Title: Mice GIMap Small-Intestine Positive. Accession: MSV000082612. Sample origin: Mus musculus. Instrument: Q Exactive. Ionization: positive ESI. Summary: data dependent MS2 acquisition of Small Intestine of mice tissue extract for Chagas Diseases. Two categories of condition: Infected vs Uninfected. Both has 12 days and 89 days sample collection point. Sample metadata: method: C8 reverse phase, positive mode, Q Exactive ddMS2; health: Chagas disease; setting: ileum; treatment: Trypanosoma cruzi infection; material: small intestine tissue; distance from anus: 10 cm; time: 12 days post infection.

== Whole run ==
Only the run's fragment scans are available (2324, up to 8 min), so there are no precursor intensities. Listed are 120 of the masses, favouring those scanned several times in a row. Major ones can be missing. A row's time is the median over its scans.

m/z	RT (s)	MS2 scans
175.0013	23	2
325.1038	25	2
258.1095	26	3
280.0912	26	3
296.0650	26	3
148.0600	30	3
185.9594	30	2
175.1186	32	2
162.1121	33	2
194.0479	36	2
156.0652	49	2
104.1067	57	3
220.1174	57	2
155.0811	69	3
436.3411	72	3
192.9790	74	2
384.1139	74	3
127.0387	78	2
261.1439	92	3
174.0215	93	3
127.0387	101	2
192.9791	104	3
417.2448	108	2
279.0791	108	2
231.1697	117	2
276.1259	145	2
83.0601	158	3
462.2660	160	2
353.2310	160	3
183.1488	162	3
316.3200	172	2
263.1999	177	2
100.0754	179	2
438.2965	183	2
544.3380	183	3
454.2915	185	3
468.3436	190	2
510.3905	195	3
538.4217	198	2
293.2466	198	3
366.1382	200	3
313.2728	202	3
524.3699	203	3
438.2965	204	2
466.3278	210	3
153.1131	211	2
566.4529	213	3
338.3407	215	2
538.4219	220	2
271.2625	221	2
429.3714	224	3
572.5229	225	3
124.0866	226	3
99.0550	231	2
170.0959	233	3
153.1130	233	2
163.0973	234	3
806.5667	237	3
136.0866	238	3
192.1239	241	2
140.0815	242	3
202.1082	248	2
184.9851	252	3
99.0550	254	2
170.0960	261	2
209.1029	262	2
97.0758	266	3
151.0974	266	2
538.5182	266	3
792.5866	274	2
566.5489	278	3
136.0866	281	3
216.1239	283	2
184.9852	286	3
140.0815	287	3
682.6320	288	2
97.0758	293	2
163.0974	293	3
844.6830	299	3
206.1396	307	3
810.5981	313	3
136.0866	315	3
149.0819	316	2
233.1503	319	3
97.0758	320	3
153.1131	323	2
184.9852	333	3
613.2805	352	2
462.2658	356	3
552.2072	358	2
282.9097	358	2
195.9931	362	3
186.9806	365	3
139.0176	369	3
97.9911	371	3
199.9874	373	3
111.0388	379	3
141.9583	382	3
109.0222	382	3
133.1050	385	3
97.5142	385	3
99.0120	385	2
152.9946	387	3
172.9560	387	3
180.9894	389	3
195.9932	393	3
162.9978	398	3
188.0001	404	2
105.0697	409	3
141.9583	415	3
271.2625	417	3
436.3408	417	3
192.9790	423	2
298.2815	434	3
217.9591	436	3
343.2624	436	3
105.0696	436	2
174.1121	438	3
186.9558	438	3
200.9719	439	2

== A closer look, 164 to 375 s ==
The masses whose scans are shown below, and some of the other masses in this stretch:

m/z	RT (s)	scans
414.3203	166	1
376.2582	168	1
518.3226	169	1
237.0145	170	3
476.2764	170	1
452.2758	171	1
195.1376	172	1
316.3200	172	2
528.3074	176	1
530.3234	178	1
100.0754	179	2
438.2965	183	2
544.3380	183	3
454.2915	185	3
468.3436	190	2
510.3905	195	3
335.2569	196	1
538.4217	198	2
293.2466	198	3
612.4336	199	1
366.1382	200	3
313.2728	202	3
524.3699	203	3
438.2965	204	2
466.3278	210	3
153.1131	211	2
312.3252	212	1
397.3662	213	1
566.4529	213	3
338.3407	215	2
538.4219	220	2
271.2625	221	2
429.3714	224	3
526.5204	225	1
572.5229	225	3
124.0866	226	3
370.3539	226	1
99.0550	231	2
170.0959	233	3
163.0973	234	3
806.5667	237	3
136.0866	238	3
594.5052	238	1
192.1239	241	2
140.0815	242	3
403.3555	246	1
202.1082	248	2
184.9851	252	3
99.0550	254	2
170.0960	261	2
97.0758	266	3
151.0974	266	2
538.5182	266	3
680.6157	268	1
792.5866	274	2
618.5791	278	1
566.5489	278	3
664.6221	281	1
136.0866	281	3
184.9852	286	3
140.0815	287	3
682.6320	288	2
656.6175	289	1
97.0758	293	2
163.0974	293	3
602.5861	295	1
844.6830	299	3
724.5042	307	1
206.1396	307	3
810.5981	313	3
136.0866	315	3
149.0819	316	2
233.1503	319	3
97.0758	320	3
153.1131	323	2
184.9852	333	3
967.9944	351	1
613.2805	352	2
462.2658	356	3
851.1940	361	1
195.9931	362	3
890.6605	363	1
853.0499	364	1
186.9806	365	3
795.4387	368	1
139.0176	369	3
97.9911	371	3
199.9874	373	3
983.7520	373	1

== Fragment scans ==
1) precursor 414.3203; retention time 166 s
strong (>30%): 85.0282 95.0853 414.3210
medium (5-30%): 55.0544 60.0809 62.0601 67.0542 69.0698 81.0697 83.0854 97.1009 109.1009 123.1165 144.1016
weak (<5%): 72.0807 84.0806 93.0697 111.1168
Lipid: CAR 16:1;O (C23H43NO5, [M+H]+).
Peak formulas, by exact mass: m/z 55.0544 C4H7+; m/z 60.0809 C3H10N+; m/z 62.0601 C2H8NO+; m/z 67.0542 C5H7+; m/z 69.0698 C5H9+; m/z 72.0807 C4H10N+; m/z 81.0697 C6H9+; m/z 83.0854 C6H11+; m/z 84.0806 C5H10N+; m/z 85.0282 C4H5O2+; m/z 93.0697 C7H9+; m/z 95.0853 C7H11+; m/z 97.1009 C7H13+; m/z 109.1009 C8H13+; m/z 123.1165 C9H15+; m/z 144.1016 C7H14NO2+; m/z 414.3210 C23H44NO5+ precursor

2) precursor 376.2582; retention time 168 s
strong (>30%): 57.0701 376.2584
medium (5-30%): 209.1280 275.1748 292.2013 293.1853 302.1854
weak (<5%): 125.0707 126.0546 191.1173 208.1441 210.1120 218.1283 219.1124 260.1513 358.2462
Likely CC(C)(C)C(=O)Nc1cc(NC(=O)C(C)(C)C)cc(NC(=O)C(C)(C)C)c1 (C21H33N3O3, [M+H]+). Class: Benzene and substituted derivatives.
Chance of each structure for C21H33N3O3 [M+H]+: 0.75 CC(C)(C)C(=O)Nc1cc(NC(=O)C(C)(C)C)cc(NC(=O)C(C)(C)C)c1; 0.25 not listed
Peak formulas, by exact mass: m/z 57.0701 C4H9+; m/z 125.0707 C6H9N2O+; m/z 126.0546 C6H8NO2+; m/z 208.1441 C11H18N3O+; m/z 209.1280 C11H17N2O2+; m/z 218.1283 C12H16N3O+; m/z 219.1124 C12H15N2O2+; m/z 275.1748 C16H23N2O2+; m/z 292.2013 C16H26N3O2+ (loss of C5H8O); m/z 293.1853 C16H25N2O3+ (loss of C5H9N); m/z 302.1854 C17H24N3O2+ (loss of C4H10O); m/z 376.2584 C21H34N3O3+ precursor

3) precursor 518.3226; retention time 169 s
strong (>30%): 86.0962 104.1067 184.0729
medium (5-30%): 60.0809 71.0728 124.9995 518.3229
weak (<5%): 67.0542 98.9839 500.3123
Ion formula C24H50NNaO7P+; adduct and structure open. Class: Glycerophospholipids. This ion alone may not settle the call.
Peak formulas, by exact mass: m/z 60.0809 C3H10N+; m/z 86.0962 C5H12N+; m/z 104.1067 C5H14NO+; m/z 518.3229 C24H50NNaO7P+ precursor

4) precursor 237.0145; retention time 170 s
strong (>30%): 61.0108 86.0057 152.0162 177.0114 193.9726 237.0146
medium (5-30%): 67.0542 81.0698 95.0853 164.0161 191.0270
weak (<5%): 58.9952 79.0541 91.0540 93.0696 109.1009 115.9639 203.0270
Tentatively 2-(4,5-dihydro-1,3-thiazol-2-yl)-1,3-benzothiazol-6-ol, Oc1ccc2nc(C3=NCCS3)sc2c1 (C10H8N2OS2, [M+H]+). Class: Benzothiazoles.
Chance of each structure for C10H8N2OS2 [M+H]+: 0.51 2-(4,5-dihydro-1,3-thiazol-2-yl)-1,3-benzothiazol-6-ol, Oc1ccc2nc(C3=NCCS3)sc2c1; 0.04 2-(4,5-dihydro-1,3-thiazol-2-yl)-1,2-benzothiazol-3-one, O=c1c2ccccc2sn1C1=NCCS1; 0.04 2-(4,5-dihydro-1,3-thiazol-2-yl)-1,3-benzothiazol-4-ol, Oc1cccc2sc(C3=NCCS3)nc12; 0.41 not listed
Peak formulas, by exact mass: m/z 58.9952 C2H3S+; m/z 61.0108 C2H5S+; m/z 86.0057 C3H4NS+; m/z 152.0162 C7H6NOS+ (loss of C3H3NS); m/z 164.0161 C8H6NOS+ (loss of C2H3NS); m/z 177.0114 C8H5N2OS+ (loss of C2H4S); m/z 191.0270 C9H7N2OS+ (loss of CH2S); m/z 237.0146 C10H9N2OS2+ precursor

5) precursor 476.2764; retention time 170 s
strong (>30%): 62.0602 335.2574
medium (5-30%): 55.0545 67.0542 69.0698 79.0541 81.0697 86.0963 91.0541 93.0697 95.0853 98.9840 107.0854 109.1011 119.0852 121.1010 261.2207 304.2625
Ion formula C23H43NO7P+; adduct and structure open. Class: Glycerophospholipids.
Peak formulas, by exact mass: m/z 55.0545 C4H7+; m/z 62.0602 C2H8NO+; m/z 67.0542 C5H7+; m/z 69.0698 C5H9+; m/z 79.0541 C6H7+; m/z 81.0697 C6H9+; m/z 86.0963 C5H12N+; m/z 91.0541 C7H7+; m/z 93.0697 C7H9+; m/z 95.0853 C7H11+; m/z 98.9840 H4O4P+; m/z 107.0854 C8H11+; m/z 109.1011 C8H13+; m/z 119.0852 C9H11+; m/z 121.1010 C9H13+; m/z 261.2207 C18H29O+; m/z 304.2625 C20H34NO+; m/z 335.2574 C21H35O3+

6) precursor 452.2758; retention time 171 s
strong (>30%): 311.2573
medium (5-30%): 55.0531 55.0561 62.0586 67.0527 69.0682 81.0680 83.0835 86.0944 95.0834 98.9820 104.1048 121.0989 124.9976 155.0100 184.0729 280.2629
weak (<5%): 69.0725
Elutes with scan 1, and together they fit one molecule, C23H43NO5, as [M+H]+ there and [M+K]+ here. Without that clue: Ion formula C21H43NO7P+; adduct and structure open. Class: Glycerophospholipids. A better scan would help confirm this.
Peak formulas, by exact mass: m/z 155.0100 C3H8O5P+; m/z 184.0729 C5H15NO4P+; m/z 280.2629 C18H34NO+; m/z 311.2573 C19H35O3+

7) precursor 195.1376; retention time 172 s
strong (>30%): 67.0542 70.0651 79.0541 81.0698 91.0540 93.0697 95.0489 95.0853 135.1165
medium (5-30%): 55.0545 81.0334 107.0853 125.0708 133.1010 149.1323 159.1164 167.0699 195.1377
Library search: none. No confident formula. Losses from the precursor: 2 H2O to 159.1164, CH2O2 to 149.1323, C2H4O2 to 135.1165. Small ions: 149.1323 C11H17+, 135.1165 C10H15+, 133.1010 C10H13+, 125.0708 C6H9N2O+, 107.0853 C8H11+, 95.0853 C7H11+, 95.0489 C6H7O+, 93.0697 C7H9+, 91.0540 C7H7+, 81.0698 C6H9+, 81.0334 C5H5O+, 79.0541 C6H7+, 67.0542 C5H7+, 55.0545 C4H7+.

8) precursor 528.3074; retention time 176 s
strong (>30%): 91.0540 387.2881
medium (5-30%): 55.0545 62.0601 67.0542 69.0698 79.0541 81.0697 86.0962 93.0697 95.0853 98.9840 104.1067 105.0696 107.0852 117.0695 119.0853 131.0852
Ion formula C27H47NO7P+; adduct and structure open. Class: Glycerophospholipids.
Peak formulas, by exact mass: m/z 55.0545 C4H7+; m/z 62.0601 C2H8NO+; m/z 67.0542 C5H7+; m/z 69.0698 C5H9+; m/z 79.0541 C6H7+; m/z 81.0697 C6H9+; m/z 86.0962 C5H12N+; m/z 91.0540 C7H7+; m/z 93.0697 C7H9+; m/z 95.0853 C7H11+; m/z 98.9840 H4O4P+; m/z 104.1067 C5H14NO+; m/z 105.0696 C8H9+; m/z 107.0852 C8H11+; m/z 117.0695 C9H9+; m/z 119.0853 C9H11+; m/z 131.0852 C10H11+; m/z 387.2881 C25H39O3+

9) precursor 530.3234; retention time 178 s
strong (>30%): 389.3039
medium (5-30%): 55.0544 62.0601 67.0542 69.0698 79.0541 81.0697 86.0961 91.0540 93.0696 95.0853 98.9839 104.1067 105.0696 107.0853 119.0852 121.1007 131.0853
Level 3: LPE 22:4 | C27H48NO7P | [M+H]+.
Peak formulas, by exact mass: m/z 55.0544 C4H7+; m/z 62.0601 C2H8NO+; m/z 67.0542 C5H7+; m/z 69.0698 C5H9+; m/z 79.0541 C6H7+; m/z 81.0697 C6H9+; m/z 91.0540 C7H7+; m/z 93.0696 C7H9+; m/z 95.0853 C7H11+; m/z 98.9839 H4O4P+; m/z 105.0696 C8H9+; m/z 107.0853 C8H11+; m/z 119.0852 C9H11+; m/z 121.1007 C9H13+; m/z 131.0853 C10H11+; m/z 389.3039 C25H41O3+

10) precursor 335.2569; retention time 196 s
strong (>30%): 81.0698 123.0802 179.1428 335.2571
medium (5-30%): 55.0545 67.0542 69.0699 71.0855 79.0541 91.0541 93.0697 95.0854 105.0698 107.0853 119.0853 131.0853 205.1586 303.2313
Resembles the [M+H]+ spectrum of FA 18:4 (m/z 277.2162); the precursor differs by +C3H6O. Likely C21H34O3, observed as [M+H]+. The formula is firmer than the structure.
Peak formulas, by exact mass: m/z 55.0545 C4H7+; m/z 67.0542 C5H7+; m/z 69.0699 C5H9+; m/z 71.0855 C5H11+; m/z 79.0541 C6H7+; m/z 81.0698 C6H9+; m/z 91.0541 C7H7+; m/z 93.0697 C7H9+; m/z 95.0854 C7H11+; m/z 105.0698 C8H9+; m/z 107.0853 C8H11+; m/z 119.0853 C9H11+; m/z 123.0802 C8H11O+; m/z 131.0853 C10H11+; m/z 179.1428 C12H19O+; m/z 205.1586 C14H21O+; m/z 335.2571 C21H35O3+ precursor

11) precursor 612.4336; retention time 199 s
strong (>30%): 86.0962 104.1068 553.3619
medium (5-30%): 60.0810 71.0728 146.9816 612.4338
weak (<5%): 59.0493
Ion formula C32H64NNaO6P+; adduct and structure open. Class: Glycerophospholipids. This ion alone may not settle the call.
Peak formulas, by exact mass: m/z 60.0810 C3H10N+; m/z 86.0962 C5H12N+; m/z 104.1068 C5H14NO+; m/z 146.9816 C2H5NaO4P+; m/z 553.3619 C29H55NaO6P+ (loss of C3H9N); m/z 612.4338 C32H64NNaO6P+ precursor

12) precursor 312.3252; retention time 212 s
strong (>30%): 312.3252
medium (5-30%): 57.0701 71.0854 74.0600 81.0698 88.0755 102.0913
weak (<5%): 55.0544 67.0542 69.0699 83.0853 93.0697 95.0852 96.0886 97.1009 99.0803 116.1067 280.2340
Ion formula C20H42NO+; adduct and structure open. Class: Fatty Acyls.
Peak formulas, by exact mass: m/z 55.0544 C4H7+; m/z 57.0701 C4H9+; m/z 67.0542 C5H7+; m/z 69.0699 C5H9+; m/z 71.0854 C5H11+; m/z 74.0600 C3H8NO+; m/z 81.0698 C6H9+; m/z 83.0853 C6H11+; m/z 88.0755 C4H10NO+; m/z 93.0697 C7H9+; m/z 95.0852 C7H11+; m/z 97.1009 C7H13+; m/z 99.0803 C6H11O+; m/z 102.0913 C5H12NO+; m/z 116.1067 C6H14NO+; m/z 312.3252 C20H42NO+ precursor

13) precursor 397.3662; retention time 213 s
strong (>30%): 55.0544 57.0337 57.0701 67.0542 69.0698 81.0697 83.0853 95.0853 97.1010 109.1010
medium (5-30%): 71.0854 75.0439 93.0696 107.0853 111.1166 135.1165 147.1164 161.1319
Ion formula C25H49O3+; adduct and structure open.
Peak formulas, by exact mass: m/z 55.0544 C4H7+; m/z 57.0337 C3H5O+; m/z 57.0701 C4H9+; m/z 67.0542 C5H7+; m/z 69.0698 C5H9+; m/z 71.0854 C5H11+; m/z 75.0439 C3H7O2+; m/z 81.0697 C6H9+; m/z 83.0853 C6H11+; m/z 93.0696 C7H9+; m/z 95.0853 C7H11+; m/z 97.1010 C7H13+; m/z 107.0853 C8H11+; m/z 109.1010 C8H13+; m/z 111.1166 C8H15+; m/z 135.1165 C10H15+; m/z 147.1164 C11H15+; m/z 161.1319 C12H17+

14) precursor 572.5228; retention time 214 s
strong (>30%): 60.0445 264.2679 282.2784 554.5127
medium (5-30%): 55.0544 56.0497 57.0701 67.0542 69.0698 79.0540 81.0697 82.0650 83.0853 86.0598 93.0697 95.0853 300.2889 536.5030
Ion formula C34H70NO5+; adduct and structure open. Class: Sphingolipids.
Peak formulas, by exact mass: m/z 55.0544 C4H7+; m/z 56.0497 C3H6N+; m/z 57.0701 C4H9+; m/z 60.0445 C2H6NO+; m/z 67.0542 C5H7+; m/z 69.0698 C5H9+; m/z 79.0540 C6H7+; m/z 81.0697 C6H9+; m/z 82.0650 C5H8N+; m/z 83.0853 C6H11+; m/z 86.0598 C4H8NO+; m/z 93.0697 C7H9+; m/z 95.0853 C7H11+; m/z 264.2679 C18H34N+; m/z 282.2784 C18H36NO+; m/z 300.2889 C18H38NO2+; m/z 536.5030 C34H66NO3+ (loss of 2 H2O); m/z 554.5127 C34H68NO4+ (loss of H2O)

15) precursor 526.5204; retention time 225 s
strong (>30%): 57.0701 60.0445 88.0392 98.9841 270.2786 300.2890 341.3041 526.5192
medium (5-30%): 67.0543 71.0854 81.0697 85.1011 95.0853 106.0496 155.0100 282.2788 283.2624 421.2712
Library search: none. No confident formula. Small ions: 106.0496 C3H8NO3+, 95.0853 C7H11+, 88.0392 C3H6NO2+, 85.1011 C6H13+, 81.0697 C6H9+, 71.0854 C5H11+, 67.0543 C5H7+, 60.0445 C2H6NO+, 57.0701 C4H9+.

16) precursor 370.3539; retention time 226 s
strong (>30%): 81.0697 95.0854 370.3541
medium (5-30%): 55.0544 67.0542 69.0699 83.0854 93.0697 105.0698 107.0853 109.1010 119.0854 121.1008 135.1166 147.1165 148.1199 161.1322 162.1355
Ion formula C27H45+; adduct and structure open. Class: Steroids and steroid derivatives. The selected precursor is its M+1 isotope peak.

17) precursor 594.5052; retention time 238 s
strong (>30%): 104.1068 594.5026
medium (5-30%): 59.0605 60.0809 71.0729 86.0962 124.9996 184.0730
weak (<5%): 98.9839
Lipid Cer 34:0;O4 (C34H69NO5, [M+Na]+); chains and positions are not fixed. This ion alone may not settle the call.
Peak formulas, by exact mass: m/z 60.0809 C3H10N+; m/z 86.0962 C5H12N+; m/z 104.1068 C5H14NO+; m/z 594.5026 C34H69NNaO5+ precursor

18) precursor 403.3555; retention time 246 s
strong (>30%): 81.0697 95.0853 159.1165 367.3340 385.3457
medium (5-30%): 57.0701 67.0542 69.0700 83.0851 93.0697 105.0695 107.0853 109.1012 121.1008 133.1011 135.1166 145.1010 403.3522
Likely formula C27H46O2 ([M+H]+, ion C27H47O2+). Class: Steroids and steroid derivatives.
Chance of each structure for C27H46O2 [M+H]+: 0.24 CC(C)CCCC(C)C1CCC2C3CC4OC45CC(O)CCC5(C)C3CCC12C; 0.12 4beta-hydroxy-cholesterol (LMST01010014), CC(C)CCCC(C)C1CCC2C3CC=C4C(O)C(O)CCC4(C)C3CCC12C; 0.07 5Alpha-Cholestan-3Beta-Ol-6-One, CC(C)CCCC(C)C1CCC2C3CC(=O)C4CC(O)CCC4(C)C3CCC12C; 0.05 CC(C)CCCC(C)C1CC(O)C2C3=C(CCC12C)C1(C)CCC(O)CC1CC3; 0.03 CC(C)CCCC(C)C1CCC2C3CC(=O)C4CCC(O)CC4(C)C3CCC12C; 0.49 not listed
Peak formulas, by exact mass: m/z 57.0701 C4H9+; m/z 67.0542 C5H7+; m/z 69.0700 C5H9+; m/z 81.0697 C6H9+; m/z 83.0851 C6H11+; m/z 93.0697 C7H9+; m/z 95.0853 C7H11+; m/z 105.0695 C8H9+; m/z 107.0853 C8H11+; m/z 109.1012 C8H13+; m/z 121.1008 C9H13+; m/z 133.1011 C10H13+; m/z 135.1166 C10H15+; m/z 145.1010 C11H13+; m/z 159.1165 C12H15+; m/z 367.3340 C27H43+ (loss of 2 H2O); m/z 385.3457 C27H45O+ (loss of H2O); m/z 403.3522 C27H47O2+ precursor

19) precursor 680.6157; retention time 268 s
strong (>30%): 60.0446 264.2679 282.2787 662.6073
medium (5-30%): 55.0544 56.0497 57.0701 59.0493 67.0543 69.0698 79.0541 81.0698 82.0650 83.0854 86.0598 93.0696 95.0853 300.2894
Ion formula C42H82NO5+; adduct and structure open. Class: Sphingolipids.
Peak formulas, by exact mass: m/z 55.0544 C4H7+; m/z 56.0497 C3H6N+; m/z 57.0701 C4H9+; m/z 59.0493 C3H7O+; m/z 60.0446 C2H6NO+; m/z 67.0543 C5H7+; m/z 69.0698 C5H9+; m/z 79.0541 C6H7+; m/z 81.0698 C6H9+; m/z 82.0650 C5H8N+; m/z 83.0854 C6H11+; m/z 86.0598 C4H8NO+; m/z 93.0696 C7H9+; m/z 95.0853 C7H11+; m/z 264.2679 C18H34N+; m/z 282.2787 C18H36NO+; m/z 300.2894 C18H38NO2+; m/z 662.6073 C42H80NO4+ (loss of H2O)

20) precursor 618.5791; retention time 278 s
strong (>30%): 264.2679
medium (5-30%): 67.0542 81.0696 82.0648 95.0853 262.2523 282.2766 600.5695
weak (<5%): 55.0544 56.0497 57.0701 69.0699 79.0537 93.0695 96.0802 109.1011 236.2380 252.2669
Likely formula C40H75NO3 ([M+H]+, ion C40H76NO3+).
Peak formulas, by exact mass: m/z 56.0497 C3H6N+; m/z 67.0542 C5H7+; m/z 81.0696 C6H9+; m/z 82.0648 C5H8N+; m/z 93.0695 C7H9+; m/z 95.0853 C7H11+; m/z 262.2523 C18H32N+; m/z 264.2679 C18H34N+; m/z 600.5695 C40H74NO2+ (loss of H2O)

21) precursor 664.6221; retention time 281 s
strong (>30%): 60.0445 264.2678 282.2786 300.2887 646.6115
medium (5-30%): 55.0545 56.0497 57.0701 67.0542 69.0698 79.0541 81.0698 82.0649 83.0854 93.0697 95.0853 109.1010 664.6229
Ion formula C42H82NO4+; adduct and structure open. Class: Sphingolipids.
Peak formulas, by exact mass: m/z 55.0545 C4H7+; m/z 56.0497 C3H6N+; m/z 57.0701 C4H9+; m/z 60.0445 C2H6NO+; m/z 67.0542 C5H7+; m/z 69.0698 C5H9+; m/z 79.0541 C6H7+; m/z 81.0698 C6H9+; m/z 82.0649 C5H8N+; m/z 83.0854 C6H11+; m/z 93.0697 C7H9+; m/z 95.0853 C7H11+; m/z 109.1010 C8H13+; m/z 264.2678 C18H34N+; m/z 282.2786 C18H36NO+; m/z 300.2887 C18H38NO2+; m/z 646.6115 C42H80NO3+ (loss of H2O); m/z 664.6229 C42H82NO4+ precursor

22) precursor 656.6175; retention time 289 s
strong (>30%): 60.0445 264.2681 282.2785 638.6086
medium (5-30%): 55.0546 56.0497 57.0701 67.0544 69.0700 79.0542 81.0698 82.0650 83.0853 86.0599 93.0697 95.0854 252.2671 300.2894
A weak lead: Cer 40:0;O4, C40H81NO5, [M+H]+.
Peak formulas, by exact mass: m/z 55.0546 C4H7+; m/z 56.0497 C3H6N+; m/z 57.0701 C4H9+; m/z 60.0445 C2H6NO+; m/z 67.0544 C5H7+; m/z 69.0700 C5H9+; m/z 79.0542 C6H7+; m/z 81.0698 C6H9+; m/z 82.0650 C5H8N+; m/z 83.0853 C6H11+; m/z 86.0599 C4H8NO+; m/z 93.0697 C7H9+; m/z 95.0854 C7H11+; m/z 252.2671 C17H34N+; m/z 264.2681 C18H34N+; m/z 282.2785 C18H36NO+; m/z 300.2894 C18H38NO2+; m/z 638.6086 C40H80NO4+ (loss of H2O)

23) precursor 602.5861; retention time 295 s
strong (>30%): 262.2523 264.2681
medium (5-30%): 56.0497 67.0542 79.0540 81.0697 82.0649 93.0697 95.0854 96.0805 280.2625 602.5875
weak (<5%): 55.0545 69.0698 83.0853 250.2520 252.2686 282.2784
Fragments are those of a ceramide. Mass fits Cer 40:2;O2, C40H77NO3, as [M+H-H2O]+.
Peak formulas, by exact mass: m/z 55.0545 C4H7+; m/z 56.0497 C3H6N+; m/z 67.0542 C5H7+; m/z 69.0698 C5H9+; m/z 79.0540 C6H7+; m/z 81.0697 C6H9+; m/z 82.0649 C5H8N+; m/z 93.0697 C7H9+; m/z 95.0854 C7H11+; m/z 96.0805 C6H10N+; m/z 250.2520 C17H32N+; m/z 262.2523 C18H32N+; m/z 264.2681 C18H34N+; m/z 280.2625 C18H34NO+; m/z 282.2784 C18H36NO+; m/z 602.5875 C40H76NO2+ precursor

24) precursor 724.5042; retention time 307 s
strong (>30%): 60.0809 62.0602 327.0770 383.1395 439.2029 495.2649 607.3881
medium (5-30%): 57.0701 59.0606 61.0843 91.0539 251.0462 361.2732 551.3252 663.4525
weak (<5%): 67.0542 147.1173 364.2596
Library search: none. No confident formula. Small ions: 91.0539 C7H7+, 62.0602 C2H8NO+, 60.0809 C3H10N+, 59.0606 C2H7N2+, 57.0701 C4H9+.

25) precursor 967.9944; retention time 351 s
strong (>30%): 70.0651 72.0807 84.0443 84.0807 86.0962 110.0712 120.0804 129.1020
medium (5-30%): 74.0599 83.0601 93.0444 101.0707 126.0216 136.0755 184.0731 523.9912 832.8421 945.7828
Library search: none. No confident formula. Small ions: 136.0755 C8H10NO+, 129.1020 C6H13N2O+, 120.0804 C8H10N+, 110.0712 C5H8N3+, 101.0707 C4H9N2O+, 93.0444 C5H5N2+, 86.0962 C5H12N+, 84.0807 C5H10N+, 84.0443 C4H6NO+, 83.0601 C4H7N2+, 74.0599 C3H8NO+, 72.0807 C4H10N+, 70.0651 C4H8N+.

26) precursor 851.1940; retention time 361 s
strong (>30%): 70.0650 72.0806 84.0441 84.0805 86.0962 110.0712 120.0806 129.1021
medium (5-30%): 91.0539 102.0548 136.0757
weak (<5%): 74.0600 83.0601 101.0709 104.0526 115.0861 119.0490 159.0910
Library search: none. No confident formula. Small ions: 136.0757 C8H10NO+, 129.1021 C6H13N2O+, 120.0806 C8H10N+, 110.0712 C5H8N3+, 102.0548 C4H8NO2+, 91.0539 C7H7+, 86.0962 C5H12N+, 84.0805 C5H10N+, 84.0441 C4H6NO+, 72.0806 C4H10N+, 70.0650 C4H8N+.

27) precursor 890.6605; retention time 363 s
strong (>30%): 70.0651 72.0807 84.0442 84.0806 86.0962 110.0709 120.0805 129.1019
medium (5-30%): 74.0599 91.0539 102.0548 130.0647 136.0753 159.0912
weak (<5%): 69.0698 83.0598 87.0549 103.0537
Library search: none. No confident formula. Small ions: 159.0912 C10H11N2+, 136.0753 C8H10NO+, 130.0647 C9H8N+, 129.1019 C6H13N2O+, 120.0805 C8H10N+, 110.0709 C5H8N3+, 102.0548 C4H8NO2+, 91.0539 C7H7+, 86.0962 C5H12N+, 84.0806 C5H10N+, 84.0442 C4H6NO+, 74.0599 C3H8NO+, 72.0807 C4H10N+, 70.0651 C4H8N+.

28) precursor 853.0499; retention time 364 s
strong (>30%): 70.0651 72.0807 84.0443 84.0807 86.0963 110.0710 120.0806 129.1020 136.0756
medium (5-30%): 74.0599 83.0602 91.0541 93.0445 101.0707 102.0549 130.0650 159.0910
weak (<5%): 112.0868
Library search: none. No confident formula. Small ions: 159.0910 C10H11N2+, 136.0756 C8H10NO+, 130.0650 C9H8N+, 129.1020 C6H13N2O+, 120.0806 C8H10N+, 110.0710 C5H8N3+, 102.0549 C4H8NO2+, 101.0707 C4H9N2O+, 93.0445 C5H5N2+, 91.0541 C7H7+, 86.0963 C5H12N+, 84.0807 C5H10N+, 84.0443 C4H6NO+, 83.0602 C4H7N2+, 74.0599 C3H8NO+, 72.0807 C4H10N+, 70.0651 C4H8N+.

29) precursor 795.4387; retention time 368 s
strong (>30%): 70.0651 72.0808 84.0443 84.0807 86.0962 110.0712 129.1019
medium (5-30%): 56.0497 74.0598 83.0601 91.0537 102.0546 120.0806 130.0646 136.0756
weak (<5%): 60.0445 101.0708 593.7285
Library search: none. No confident formula. Small ions: 136.0756 C8H10NO+, 130.0646 C9H8N+, 129.1019 C6H13N2O+, 120.0806 C8H10N+, 110.0712 C5H8N3+, 102.0546 C4H8NO2+, 91.0537 C7H7+, 86.0962 C5H12N+, 84.0807 C5H10N+, 84.0443 C4H6NO+, 83.0601 C4H7N2+, 74.0598 C3H8NO+, 72.0808 C4H10N+, 70.0651 C4H8N+, 56.0497 C3H6N+.

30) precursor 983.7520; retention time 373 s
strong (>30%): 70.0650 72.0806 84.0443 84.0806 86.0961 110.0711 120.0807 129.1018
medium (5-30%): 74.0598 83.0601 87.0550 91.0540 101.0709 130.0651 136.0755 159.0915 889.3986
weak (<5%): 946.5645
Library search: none. No confident formula. Small ions: 159.0915 C10H11N2+, 136.0755 C8H10NO+, 130.0651 C9H8N+, 129.1018 C6H13N2O+, 120.0807 C8H10N+, 110.0711 C5H8N3+, 101.0709 C4H9N2O+, 91.0540 C7H7+, 87.0550 C3H7N2O+, 86.0961 C5H12N+, 84.0806 C5H10N+, 84.0443 C4H6NO+, 83.0601 C4H7N2+, 74.0598 C3H8NO+, 72.0806 C4H10N+, 70.0650 C4H8N+.

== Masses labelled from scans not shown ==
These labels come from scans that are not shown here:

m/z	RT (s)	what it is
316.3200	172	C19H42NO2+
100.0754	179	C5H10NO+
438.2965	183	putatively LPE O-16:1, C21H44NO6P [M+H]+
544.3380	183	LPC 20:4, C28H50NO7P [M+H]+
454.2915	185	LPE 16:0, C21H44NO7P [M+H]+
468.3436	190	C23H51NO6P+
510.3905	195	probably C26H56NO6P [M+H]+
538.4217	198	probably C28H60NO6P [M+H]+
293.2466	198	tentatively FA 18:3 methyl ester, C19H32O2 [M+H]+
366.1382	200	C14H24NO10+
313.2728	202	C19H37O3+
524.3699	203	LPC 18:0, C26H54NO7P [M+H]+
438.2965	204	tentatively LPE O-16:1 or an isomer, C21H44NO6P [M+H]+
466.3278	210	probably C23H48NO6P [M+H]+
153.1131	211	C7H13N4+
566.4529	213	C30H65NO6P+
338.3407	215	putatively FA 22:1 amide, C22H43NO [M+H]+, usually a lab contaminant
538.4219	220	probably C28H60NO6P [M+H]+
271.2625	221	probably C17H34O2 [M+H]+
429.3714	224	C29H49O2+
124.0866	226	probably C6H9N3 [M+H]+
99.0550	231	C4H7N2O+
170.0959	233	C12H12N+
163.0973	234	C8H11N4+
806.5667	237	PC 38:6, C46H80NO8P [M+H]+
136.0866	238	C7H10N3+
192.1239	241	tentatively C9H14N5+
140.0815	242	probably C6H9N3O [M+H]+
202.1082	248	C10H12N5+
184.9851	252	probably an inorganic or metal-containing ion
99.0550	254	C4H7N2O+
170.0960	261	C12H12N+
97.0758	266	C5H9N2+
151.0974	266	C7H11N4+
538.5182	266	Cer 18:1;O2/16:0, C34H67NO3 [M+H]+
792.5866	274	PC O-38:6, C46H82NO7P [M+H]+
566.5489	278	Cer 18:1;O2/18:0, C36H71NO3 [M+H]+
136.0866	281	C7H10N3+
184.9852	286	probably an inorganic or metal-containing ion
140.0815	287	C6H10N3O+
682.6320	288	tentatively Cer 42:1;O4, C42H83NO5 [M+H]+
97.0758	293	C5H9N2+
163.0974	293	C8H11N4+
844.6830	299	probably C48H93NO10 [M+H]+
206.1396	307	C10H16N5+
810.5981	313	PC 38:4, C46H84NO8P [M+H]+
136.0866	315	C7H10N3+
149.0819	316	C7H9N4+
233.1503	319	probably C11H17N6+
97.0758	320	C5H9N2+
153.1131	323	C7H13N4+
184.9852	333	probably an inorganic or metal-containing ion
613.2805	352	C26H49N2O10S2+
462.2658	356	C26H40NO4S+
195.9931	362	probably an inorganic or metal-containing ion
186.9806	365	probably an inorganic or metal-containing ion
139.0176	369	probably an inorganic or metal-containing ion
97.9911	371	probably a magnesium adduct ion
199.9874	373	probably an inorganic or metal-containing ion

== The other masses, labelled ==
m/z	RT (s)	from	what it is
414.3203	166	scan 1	CAR 16:1;O, C23H43NO5 [M+H]+
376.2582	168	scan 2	likely CC(C)(C)C(=O)Nc1cc(NC(=O)C(C)(C)C)cc(NC(=O)C(C)(C)C)c1, C21H33N3O3 [M+H]+, usually a lab contaminant
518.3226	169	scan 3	probably C24H50NNaO7P+
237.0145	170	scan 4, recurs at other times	tentatively 2-(4,5-dihydro-1,3-thiazol-2-yl)-1,3-benzothiazol-6-ol, C10H8N2OS2 [M+H]+ (perhaps background, or a peak's tail)
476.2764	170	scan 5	C23H43NO7P+
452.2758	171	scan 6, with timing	probably C21H43NO7P+, though it may just be [M+K]+ of the molecule that gives 414.3203 (CAR 16:1;O)
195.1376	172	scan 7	unknown
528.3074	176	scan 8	C27H47NO7P+
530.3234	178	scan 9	LPE 22:4, C27H48NO7P [M+H]+
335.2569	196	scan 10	probably C21H34O3 [M+H]+
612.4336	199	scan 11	probably C32H64NNaO6P+
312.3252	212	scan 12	C20H42NO+
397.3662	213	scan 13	C25H49O3+
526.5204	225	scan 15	unknown
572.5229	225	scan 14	C34H70NO5+
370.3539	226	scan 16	perhaps an isotope peak of C27H45+
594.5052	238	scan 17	likely Cer 34:0;O4, C34H69NO5 [M+Na]+
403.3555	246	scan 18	probably C27H46O2 [M+H]+
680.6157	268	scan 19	C42H82NO5+
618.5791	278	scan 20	probably C40H75NO3 [M+H]+
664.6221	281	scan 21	C42H82NO4+
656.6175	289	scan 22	tentatively Cer 40:0;O4, C40H81NO5 [M+H]+
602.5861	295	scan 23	Cer 40:2;O2, C40H77NO3 [M+H-H2O]+
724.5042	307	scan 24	unknown
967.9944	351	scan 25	unknown
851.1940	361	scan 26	unknown
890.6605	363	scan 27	unknown
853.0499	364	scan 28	unknown
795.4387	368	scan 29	unknown
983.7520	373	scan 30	unknown